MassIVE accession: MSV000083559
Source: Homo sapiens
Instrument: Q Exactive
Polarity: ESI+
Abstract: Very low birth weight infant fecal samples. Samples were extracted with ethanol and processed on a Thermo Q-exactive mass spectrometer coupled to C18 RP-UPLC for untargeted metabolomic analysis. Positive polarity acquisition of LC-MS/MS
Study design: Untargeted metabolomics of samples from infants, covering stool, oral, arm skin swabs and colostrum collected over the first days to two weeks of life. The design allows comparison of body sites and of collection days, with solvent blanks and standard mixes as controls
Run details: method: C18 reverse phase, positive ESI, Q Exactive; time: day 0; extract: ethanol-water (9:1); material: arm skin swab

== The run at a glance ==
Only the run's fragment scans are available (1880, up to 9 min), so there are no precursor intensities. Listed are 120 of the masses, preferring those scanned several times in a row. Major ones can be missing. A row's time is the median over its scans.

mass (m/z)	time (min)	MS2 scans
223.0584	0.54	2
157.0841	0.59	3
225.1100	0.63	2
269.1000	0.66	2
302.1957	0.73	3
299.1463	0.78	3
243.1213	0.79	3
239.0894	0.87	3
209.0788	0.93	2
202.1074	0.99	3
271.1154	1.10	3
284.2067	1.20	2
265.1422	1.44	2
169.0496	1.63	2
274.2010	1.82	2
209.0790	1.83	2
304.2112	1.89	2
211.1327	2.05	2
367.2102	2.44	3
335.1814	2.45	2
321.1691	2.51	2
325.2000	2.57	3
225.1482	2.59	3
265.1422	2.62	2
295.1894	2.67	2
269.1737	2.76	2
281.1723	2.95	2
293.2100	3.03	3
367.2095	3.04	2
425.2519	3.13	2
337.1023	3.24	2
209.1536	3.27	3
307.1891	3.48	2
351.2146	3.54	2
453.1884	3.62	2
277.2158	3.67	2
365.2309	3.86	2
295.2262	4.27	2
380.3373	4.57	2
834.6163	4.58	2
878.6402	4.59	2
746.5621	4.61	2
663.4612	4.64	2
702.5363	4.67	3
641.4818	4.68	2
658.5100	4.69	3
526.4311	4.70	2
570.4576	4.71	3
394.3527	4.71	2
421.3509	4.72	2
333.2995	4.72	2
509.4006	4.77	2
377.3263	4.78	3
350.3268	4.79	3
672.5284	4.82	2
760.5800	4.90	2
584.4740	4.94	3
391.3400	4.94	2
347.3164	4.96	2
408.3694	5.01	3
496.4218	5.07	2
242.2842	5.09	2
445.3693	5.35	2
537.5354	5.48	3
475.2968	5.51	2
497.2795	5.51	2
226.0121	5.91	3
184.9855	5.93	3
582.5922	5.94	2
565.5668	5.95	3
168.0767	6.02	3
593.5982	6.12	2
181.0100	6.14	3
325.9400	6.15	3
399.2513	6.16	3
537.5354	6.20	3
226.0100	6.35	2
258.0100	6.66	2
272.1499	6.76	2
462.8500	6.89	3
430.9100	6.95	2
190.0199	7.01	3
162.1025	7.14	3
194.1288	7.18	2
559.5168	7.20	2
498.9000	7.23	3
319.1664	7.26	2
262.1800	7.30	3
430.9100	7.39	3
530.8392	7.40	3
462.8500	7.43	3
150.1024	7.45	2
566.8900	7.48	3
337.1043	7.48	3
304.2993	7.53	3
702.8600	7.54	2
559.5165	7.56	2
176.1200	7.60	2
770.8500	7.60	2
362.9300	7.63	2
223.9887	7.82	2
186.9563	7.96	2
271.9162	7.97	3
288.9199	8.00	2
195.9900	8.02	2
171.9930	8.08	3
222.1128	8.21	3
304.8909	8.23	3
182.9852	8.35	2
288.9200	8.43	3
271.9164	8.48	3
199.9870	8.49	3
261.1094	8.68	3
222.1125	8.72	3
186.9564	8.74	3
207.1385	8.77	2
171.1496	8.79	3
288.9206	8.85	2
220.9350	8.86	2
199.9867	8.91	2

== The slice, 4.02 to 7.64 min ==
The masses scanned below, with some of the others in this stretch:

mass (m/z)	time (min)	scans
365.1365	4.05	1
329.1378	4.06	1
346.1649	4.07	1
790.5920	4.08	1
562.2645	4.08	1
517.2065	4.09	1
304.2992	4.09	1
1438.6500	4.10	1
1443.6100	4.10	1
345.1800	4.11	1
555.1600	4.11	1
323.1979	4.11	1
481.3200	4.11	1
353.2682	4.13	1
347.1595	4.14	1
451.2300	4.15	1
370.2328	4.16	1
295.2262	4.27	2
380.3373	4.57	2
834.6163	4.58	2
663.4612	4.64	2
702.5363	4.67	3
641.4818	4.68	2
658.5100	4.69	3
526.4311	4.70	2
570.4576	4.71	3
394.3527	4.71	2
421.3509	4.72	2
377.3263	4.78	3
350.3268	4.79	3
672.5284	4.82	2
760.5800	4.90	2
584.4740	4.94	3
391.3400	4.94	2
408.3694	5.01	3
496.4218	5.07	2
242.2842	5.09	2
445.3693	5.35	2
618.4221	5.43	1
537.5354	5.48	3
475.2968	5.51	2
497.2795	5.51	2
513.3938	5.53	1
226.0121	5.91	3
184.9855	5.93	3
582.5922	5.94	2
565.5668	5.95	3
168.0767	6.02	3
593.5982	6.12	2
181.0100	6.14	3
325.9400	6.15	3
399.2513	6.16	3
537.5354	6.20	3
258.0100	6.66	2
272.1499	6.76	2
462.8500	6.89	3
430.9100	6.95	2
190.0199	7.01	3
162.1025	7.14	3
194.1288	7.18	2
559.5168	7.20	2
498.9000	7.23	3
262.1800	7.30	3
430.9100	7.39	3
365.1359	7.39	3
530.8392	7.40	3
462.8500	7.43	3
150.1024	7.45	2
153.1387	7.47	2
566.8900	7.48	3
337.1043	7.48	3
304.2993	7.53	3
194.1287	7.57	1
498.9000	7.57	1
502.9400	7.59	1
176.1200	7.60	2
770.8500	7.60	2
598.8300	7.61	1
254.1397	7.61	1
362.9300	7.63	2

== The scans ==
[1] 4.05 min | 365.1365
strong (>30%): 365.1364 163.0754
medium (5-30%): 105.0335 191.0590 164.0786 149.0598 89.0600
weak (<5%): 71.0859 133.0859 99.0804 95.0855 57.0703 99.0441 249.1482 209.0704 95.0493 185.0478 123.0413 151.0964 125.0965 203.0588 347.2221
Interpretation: Likely Di(propylene glycol) dibenzoate, CC(COCC(C)OC(=O)c1ccccc1)OC(=O)c1ccccc1 or a close isomer (C20H22O5, [M+Na]+). This ion alone may not settle the call.

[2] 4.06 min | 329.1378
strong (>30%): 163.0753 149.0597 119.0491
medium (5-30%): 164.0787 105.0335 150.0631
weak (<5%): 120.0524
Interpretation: Fragments: 163.0753 C10H11O2+, 149.0597 C9H9O2+, 119.0491 C8H7O+, 105.0335 C7H5O+. Tentatively 2-(2-benzoyloxyethoxy)ethyl 4-methylbenzoate, Cc1ccc(C(=O)OCCOCCOC(=O)c2ccccc2)cc1 (C19H20O5, [M+H]+). Likely class: Benzene and substituted derivatives.
Ranked candidates for C19H20O5 [M+H]+:
  2-(2-benzoyloxyethoxy)ethyl 4-methylbenzoate, Cc1ccc(C(=O)OCCOCCOC(=O)c2ccccc2)cc1, p=62%
  other, p=38%

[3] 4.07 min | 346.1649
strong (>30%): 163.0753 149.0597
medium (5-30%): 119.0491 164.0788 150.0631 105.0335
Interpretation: Elutes with scan 2, and the two masses fit one molecule, C19H20O5, as [M+H]+ there and [M+NH4]+ here. [M+NH4]+ of C19H20O5; a weak lead is 2-(2-benzoyloxyethoxy)ethyl 4-methylbenzoate, Cc1ccc(C(=O)OCCOCCOC(=O)c2ccccc2)cc1 or something close to it. Likely class: Benzene and substituted derivatives.
Ranked candidates for C19H20O5 [M+NH4]+:
  2-(2-benzoyloxyethoxy)ethyl 4-methylbenzoate, Cc1ccc(C(=O)OCCOCCOC(=O)c2ccccc2)cc1, p=39%
  Cc1cccc(C(=O)OCCOCCOC(=O)c2ccccc2)c1 (in silico), p=4%
  other, p=57%

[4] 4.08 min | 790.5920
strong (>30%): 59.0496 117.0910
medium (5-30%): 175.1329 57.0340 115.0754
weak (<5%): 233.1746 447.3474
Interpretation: Assigned product ions: 175.1329 C9H19O3+, 117.0910 C6H13O2+, 59.0496 C3H7O+. [M+NH4]+ of C39H80O14, probably CC(O)COC(C)COC(C)COC(C)COC(C)COC(C)COC(C)COC(C)COC(C)COC(C)COC(C)COC(C)COC(C)CO. Likely class: Organooxygen compounds.
Ranked candidates for C39H80O14 [M+NH4]+:
  CC(O)COC(C)COC(C)COC(C)COC(C)COC(C)COC(C)COC(C)COC(C)COC(C)COC(C)COC(C)COC(C)CO, p=77%
  other, p=23%

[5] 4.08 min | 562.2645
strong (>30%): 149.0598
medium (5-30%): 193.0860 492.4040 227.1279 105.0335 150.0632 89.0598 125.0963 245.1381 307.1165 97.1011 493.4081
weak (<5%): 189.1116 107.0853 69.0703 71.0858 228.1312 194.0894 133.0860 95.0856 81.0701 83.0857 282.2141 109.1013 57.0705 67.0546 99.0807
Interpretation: Tentative composition C29H40NO10+.

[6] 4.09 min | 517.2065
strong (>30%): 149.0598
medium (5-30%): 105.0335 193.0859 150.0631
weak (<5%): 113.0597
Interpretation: Tentative composition C27H33O10+. Likely class: Benzene and substituted derivatives.

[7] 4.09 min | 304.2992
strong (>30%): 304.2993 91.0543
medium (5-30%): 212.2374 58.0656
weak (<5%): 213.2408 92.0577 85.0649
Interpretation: Fragment formulas: 212.2374 C14H30N+, 91.0543 C7H7+. [M]+ of C21H38N; a weak lead is Benzododecinium, CCCCCCCCCCCC[N+](C)(C)Cc1ccccc1 or something close to it. Likely class: Benzene and substituted derivatives.

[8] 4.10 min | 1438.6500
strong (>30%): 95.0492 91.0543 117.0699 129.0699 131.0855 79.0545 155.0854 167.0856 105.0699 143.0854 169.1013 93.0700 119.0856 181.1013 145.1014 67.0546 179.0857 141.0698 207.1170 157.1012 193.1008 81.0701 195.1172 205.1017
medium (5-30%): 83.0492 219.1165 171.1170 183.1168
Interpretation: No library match. No formula scored well. Small ions: 131.0855 C10H11+, 129.0699 C10H9+, 117.0699 C9H9+, 91.0543 C7H7+, 79.0545 C6H7+.

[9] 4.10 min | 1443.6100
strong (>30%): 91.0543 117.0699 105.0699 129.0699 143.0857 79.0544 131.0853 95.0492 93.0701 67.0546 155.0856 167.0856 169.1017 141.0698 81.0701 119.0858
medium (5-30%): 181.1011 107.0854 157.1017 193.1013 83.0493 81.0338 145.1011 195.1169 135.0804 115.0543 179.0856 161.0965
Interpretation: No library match. No formula scored well. Small ions: 143.0857 C11H11+, 129.0699 C10H9+, 117.0699 C9H9+, 105.0699 C8H9+, 91.0543 C7H7+.

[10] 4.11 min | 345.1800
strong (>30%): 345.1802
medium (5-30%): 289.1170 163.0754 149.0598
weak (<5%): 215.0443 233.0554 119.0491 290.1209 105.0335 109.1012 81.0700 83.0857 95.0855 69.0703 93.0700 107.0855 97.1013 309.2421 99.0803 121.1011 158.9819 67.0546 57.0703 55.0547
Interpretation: Tentatively butyl 3-dibutoxyphosphorylpropanoate, CCCCOC(=O)CCP(=O)(OCCCC)OCCCC (C15H31O5P, [M+Na]+). Likely class: Organic phosphonic acids and derivatives. This ion alone may not settle the call.

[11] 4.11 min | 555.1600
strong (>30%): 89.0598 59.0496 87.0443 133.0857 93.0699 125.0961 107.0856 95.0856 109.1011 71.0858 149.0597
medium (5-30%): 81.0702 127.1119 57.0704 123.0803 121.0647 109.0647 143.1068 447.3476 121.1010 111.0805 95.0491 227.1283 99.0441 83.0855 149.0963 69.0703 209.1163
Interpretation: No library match. No formula scored well. Small ions: 107.0856 C8H11+, 93.0699 C7H9+, 89.0598 C4H9O2+, 87.0443 C4H7O2+, 59.0496 C3H7O+.

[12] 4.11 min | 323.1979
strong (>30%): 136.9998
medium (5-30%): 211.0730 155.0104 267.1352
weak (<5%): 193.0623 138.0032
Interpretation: Appears at about the same time as scan 10, and together they fit one molecule, C15H31O5P, as [M+Na]+ there and [M+H]+ here. Peaks explained: 267.1352 C11H24O5P+, 211.0730 C7H16O5P+, 155.0104 C3H8O5P+, 136.9998 C3H6O4P+. [M+H]+ of C15H31O5P, probably butyl 3-dibutoxyphosphorylpropanoate, CCCCOC(=O)CCP(=O)(OCCCC)OCCCC. Likely class: Organic phosphonic acids and derivatives.
Ranked candidates for C15H31O5P [M+H]+:
  butyl 3-dibutoxyphosphorylpropanoate, CCCCOC(=O)CCP(=O)(OCCCC)OCCCC, p=73%
  other, p=27%

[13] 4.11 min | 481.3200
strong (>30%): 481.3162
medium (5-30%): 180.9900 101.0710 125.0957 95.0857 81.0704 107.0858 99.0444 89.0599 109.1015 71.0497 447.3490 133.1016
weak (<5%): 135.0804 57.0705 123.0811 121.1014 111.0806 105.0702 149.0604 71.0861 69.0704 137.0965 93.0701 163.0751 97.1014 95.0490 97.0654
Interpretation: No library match. No formula scored well. Small ions: 107.0858 C8H11+, 101.0710 C4H9N2O+, 99.0444 C5H7O2+, 95.0857 C7H11+, 81.0704 C6H9+.

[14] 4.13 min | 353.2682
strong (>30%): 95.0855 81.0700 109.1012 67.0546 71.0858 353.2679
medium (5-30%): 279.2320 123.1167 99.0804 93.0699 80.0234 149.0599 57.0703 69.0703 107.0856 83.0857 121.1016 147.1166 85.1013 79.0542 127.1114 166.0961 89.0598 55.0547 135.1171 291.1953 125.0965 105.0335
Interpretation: Ion C21H37O4+, likely [M+H]+ of C21H36O4; structure open.

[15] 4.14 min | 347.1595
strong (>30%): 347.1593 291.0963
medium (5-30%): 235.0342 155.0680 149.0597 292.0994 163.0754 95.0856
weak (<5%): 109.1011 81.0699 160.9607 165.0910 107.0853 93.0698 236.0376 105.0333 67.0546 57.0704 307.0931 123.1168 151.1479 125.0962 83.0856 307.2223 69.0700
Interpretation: Tentative composition C14H29NaO6P+.
Ranked candidates for C14H29O6P [M+Na]+:
  CCCCOC(=O)COP(=O)(OCCCC)OCCCC (in silico), p=13%
  other, p=87%

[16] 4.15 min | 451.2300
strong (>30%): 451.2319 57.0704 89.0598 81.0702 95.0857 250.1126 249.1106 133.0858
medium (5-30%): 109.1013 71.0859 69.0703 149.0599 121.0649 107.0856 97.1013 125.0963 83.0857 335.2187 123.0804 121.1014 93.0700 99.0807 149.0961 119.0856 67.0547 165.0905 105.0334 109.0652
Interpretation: Ion C22H36NaO8+, likely [M+Na]+ of C22H36O8; structure open. This ion alone may not settle the call.

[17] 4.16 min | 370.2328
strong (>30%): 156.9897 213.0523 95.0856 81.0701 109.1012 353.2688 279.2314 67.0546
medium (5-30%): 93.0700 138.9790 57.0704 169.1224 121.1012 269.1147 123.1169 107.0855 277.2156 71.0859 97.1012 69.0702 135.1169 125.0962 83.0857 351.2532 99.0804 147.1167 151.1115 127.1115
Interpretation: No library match. No formula scored well. Small ions: 109.1012 C8H13+, 95.0856 C7H11+, 93.0700 C7H9+, 81.0701 C6H9+, 67.0546 C5H7+.

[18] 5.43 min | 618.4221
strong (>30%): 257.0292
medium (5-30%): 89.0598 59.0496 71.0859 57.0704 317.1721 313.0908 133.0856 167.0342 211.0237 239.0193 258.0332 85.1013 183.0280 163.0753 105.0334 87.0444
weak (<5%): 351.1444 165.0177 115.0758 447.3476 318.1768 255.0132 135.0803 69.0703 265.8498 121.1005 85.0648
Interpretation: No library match. No formula scored well. Small ions: 89.0598 C4H9O2+, 85.1013 C6H13+, 71.0859 C5H11+, 59.0496 C3H7O+, 57.0704 C4H9+.

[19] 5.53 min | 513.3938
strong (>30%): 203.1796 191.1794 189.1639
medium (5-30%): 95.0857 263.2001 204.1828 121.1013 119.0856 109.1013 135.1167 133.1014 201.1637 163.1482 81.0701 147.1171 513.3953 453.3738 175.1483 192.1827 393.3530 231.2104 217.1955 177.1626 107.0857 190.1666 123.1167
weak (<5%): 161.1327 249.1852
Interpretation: Fragment formulas: 203.1796 C15H23+, 191.1794 C14H23+, 189.1639 C14H21+. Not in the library, but it fragments like Ursolic acid 3-acetate (CC(=O)OC1CCC2(C)C(CCC3(C)C2CC=C2C4C(C)C(C)CCC4(C(=O)O)CCC23C)C1(C)C) offset by +14.0157 = +CH2. Ion C33H53O4+, neutral C33H52O4. Probably one more CH2 (methylated form or homolog); the site is not known. Treat the relationship as a lead only.

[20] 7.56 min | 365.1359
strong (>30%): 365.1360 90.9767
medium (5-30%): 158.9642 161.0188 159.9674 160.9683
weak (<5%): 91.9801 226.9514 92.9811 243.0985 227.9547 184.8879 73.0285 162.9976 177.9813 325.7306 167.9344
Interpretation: Ion formula C20H22NaO5+; adduct and structure open. This ion alone may not settle the call.

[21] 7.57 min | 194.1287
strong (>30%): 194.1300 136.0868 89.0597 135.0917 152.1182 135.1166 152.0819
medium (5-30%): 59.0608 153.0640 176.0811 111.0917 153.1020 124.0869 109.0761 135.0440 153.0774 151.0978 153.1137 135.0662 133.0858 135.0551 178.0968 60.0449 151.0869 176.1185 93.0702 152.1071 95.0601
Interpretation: Ion C10H16N3O+, likely [M+H]+ of C10H15N3O; structure open. A better scan would help confirm this.

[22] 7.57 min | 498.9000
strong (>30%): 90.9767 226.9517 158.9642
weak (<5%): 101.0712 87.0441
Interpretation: Reads as salt cluster ion.

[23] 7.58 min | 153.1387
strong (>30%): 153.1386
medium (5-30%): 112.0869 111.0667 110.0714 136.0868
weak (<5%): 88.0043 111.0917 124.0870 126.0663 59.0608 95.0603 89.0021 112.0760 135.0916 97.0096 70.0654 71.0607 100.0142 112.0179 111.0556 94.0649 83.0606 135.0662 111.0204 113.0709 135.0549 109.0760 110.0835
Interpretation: Tentative composition C9H17N2+.

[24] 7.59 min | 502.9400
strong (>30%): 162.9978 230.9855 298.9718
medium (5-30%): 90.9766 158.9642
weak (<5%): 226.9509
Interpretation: Reads as inorganic or metal-containing ion.

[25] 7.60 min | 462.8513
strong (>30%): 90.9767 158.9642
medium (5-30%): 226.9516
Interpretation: Likely salt cluster ion: C4H8O10Cl2Na6K+.

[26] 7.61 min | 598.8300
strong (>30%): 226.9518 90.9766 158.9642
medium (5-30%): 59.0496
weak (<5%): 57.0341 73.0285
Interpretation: Reads as inorganic or metal-containing ion.

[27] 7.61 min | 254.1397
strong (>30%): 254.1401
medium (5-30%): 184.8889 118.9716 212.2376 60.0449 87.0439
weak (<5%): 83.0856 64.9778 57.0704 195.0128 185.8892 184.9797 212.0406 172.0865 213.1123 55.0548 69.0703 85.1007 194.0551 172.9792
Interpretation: Tentative composition C13H20NO4+. This spectrum alone may not be enough to confirm it.

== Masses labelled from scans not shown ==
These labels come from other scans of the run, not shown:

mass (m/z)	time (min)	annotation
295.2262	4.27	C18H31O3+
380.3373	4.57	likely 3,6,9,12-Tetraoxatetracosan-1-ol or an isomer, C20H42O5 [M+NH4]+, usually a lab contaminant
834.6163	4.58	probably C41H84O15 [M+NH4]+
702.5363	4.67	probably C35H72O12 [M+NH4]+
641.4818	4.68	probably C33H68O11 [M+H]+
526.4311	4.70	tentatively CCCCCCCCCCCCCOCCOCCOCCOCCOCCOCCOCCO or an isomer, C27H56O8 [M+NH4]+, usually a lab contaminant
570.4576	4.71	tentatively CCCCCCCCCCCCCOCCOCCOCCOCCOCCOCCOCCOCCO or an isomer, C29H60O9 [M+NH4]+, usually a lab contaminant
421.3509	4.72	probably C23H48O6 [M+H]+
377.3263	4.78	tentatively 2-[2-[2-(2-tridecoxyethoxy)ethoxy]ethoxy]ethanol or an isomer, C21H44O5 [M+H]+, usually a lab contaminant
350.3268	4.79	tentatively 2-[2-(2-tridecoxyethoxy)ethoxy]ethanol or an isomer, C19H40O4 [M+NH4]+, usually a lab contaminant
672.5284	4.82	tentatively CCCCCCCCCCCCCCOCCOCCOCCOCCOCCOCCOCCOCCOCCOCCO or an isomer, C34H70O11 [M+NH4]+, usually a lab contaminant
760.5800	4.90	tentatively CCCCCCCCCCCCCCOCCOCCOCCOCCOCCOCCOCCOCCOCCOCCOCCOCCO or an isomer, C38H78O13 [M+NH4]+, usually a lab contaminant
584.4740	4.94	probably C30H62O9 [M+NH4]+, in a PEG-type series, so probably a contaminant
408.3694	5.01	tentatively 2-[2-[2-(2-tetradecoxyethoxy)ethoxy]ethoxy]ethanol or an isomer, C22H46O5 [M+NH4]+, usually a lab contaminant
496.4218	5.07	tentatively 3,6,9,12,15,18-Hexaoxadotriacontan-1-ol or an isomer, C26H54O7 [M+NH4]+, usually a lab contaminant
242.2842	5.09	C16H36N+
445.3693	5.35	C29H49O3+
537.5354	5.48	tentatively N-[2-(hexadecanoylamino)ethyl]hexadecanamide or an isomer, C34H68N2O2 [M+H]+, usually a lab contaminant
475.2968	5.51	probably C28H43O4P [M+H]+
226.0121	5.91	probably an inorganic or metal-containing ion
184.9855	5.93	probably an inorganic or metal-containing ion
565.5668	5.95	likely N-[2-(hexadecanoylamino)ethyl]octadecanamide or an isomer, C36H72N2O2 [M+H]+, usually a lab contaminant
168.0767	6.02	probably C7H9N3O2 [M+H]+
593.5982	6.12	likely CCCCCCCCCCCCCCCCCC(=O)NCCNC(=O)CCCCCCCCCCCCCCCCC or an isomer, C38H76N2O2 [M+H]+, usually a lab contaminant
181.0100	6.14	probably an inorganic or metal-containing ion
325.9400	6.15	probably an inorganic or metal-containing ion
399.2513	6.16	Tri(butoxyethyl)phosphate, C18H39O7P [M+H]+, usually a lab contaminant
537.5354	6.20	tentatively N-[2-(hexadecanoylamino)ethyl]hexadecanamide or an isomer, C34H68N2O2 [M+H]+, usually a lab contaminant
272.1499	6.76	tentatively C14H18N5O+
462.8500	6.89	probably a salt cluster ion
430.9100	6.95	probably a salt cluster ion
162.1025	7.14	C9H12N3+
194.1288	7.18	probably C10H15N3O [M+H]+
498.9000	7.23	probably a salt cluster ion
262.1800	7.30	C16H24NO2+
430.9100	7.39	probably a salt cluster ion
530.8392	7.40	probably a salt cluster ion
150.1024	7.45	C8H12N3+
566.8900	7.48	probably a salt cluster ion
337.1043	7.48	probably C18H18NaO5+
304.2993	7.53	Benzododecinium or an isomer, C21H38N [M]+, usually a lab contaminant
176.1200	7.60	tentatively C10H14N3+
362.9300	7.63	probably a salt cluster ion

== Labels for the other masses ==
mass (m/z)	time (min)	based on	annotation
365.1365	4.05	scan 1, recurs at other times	likely Di(propylene glycol) dibenzoate or an isomer, C20H22O5 [M+Na]+, usually a lab contaminant (perhaps background, or a peak's tail)
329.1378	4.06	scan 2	tentatively 2-(2-benzoyloxyethoxy)ethyl 4-methylbenzoate, C19H20O5 [M+H]+, usually a lab contaminant
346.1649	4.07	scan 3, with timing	probably [M+NH4]+ of the molecule that gives 329.1378 (tentatively 2-(2-benzoyloxyethoxy)ethyl 4-methylbenzoate), usually a lab contaminant
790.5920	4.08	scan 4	likely CC(O)COC(C)COC(C)COC(C)COC(C)COC(C)COC(C)COC(C)COC(C)COC(C)COC(C)COC(C)COC(C)CO, C39H80O14 [M+NH4]+, usually a lab contaminant
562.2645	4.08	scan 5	tentatively C29H40NO10+
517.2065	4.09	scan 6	tentatively C27H33O10+
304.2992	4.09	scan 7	tentatively Benzododecinium or an isomer, C21H38N [M]+, usually a lab contaminant
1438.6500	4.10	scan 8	unassigned
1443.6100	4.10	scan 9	unassigned
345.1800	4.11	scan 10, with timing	probably [M+Na]+ of the molecule that gives 323.1979 (likely butyl 3-dibutoxyphosphorylpropanoate), usually a lab contaminant
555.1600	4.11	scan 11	unassigned
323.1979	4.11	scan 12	likely butyl 3-dibutoxyphosphorylpropanoate, C15H31O5P [M+H]+, usually a lab contaminant
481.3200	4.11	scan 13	unassigned
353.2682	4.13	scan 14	probably C21H36O4 [M+H]+
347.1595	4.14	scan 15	tentatively C14H29NaO6P+
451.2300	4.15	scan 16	probably C22H36O8 [M+Na]+
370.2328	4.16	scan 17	unassigned
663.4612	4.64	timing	probably [M+Na]+ of the molecule that gives 641.4818 (C33H68O11)
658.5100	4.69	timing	probably [M+NH4]+ of the molecule that gives 641.4818 (C33H68O11)
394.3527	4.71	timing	probably [M+NH4]+ of the molecule that gives 377.3263 (C21H44O5), usually a lab contaminant
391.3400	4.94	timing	probably [M+H]+ of the molecule that gives 408.3694 (C22H46O5), usually a lab contaminant
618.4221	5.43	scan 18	unassigned
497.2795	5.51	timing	probably [M+Na]+ of the molecule that gives 475.2968 (C28H43O4P)
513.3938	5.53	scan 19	C33H53O4+
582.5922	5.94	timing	probably [M+NH4]+ of the molecule that gives 565.5668 (likely N-[2-(hexadecanoylamino)ethyl]octadecanamide or an isomer), usually a lab contaminant
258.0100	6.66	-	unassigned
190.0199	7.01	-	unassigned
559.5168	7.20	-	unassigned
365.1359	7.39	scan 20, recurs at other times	probably C20H22NaO5+ (perhaps background, or a peak's tail)
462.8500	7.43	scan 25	probably a salt cluster ion
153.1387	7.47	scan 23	tentatively C9H17N2+
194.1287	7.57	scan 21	probably C10H15N3O [M+H]+
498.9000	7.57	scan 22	probably a salt cluster ion
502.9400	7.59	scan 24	probably an inorganic or metal-containing ion
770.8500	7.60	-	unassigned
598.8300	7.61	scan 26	probably an inorganic or metal-containing ion
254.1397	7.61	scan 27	tentatively C13H20NO4+

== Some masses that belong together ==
- At 4.06 min, 2 masses probably come from one molecule, tentatively 2-(2-benzoyloxyethoxy)ethyl 4-methylbenzoate (C19H20O5), usually a lab contaminant: 329.1378 [M+H]+ and 346.1649 [M+NH4]+.
- At 4.11 min, 2 masses probably come from one molecule, likely butyl 3-dibutoxyphosphorylpropanoate (C15H31O5P), usually a lab contaminant: 323.1979 [M+H]+ and 345.1800 [M+Na]+.
- At 4.68 min, 3 masses probably come from one molecule, C33H68O11: 641.4818 [M+H]+, 663.4612 [M+Na]+ and 658.5100 [M+NH4]+.
- At 4.78 min, 2 masses probably come from one molecule, tentatively 2-[2-[2-(2-tridecoxyethoxy)ethoxy]ethoxy]ethanol or an isomer (C21H44O5), usually a lab contaminant: 377.3263 [M+H]+ and 394.3527 [M+NH4]+.
- At 5.01 min, 2 masses probably come from one molecule, tentatively 2-[2-[2-(2-tetradecoxyethoxy)ethoxy]ethoxy]ethanol or an isomer (C22H46O5), usually a lab contaminant: 408.3694 [M+NH4]+ and 391.3400 [M+H]+.
- At 5.51 min, 2 masses probably come from one molecule, C28H43O4P: 475.2968 [M+H]+ and 497.2795 [M+Na]+.
- At 5.95 min, 2 masses probably come from one molecule, likely N-[2-(hexadecanoylamino)ethyl]octadecanamide or an isomer (C36H72N2O2), usually a lab contaminant: 565.5668 [M+H]+ and 582.5922 [M+NH4]+.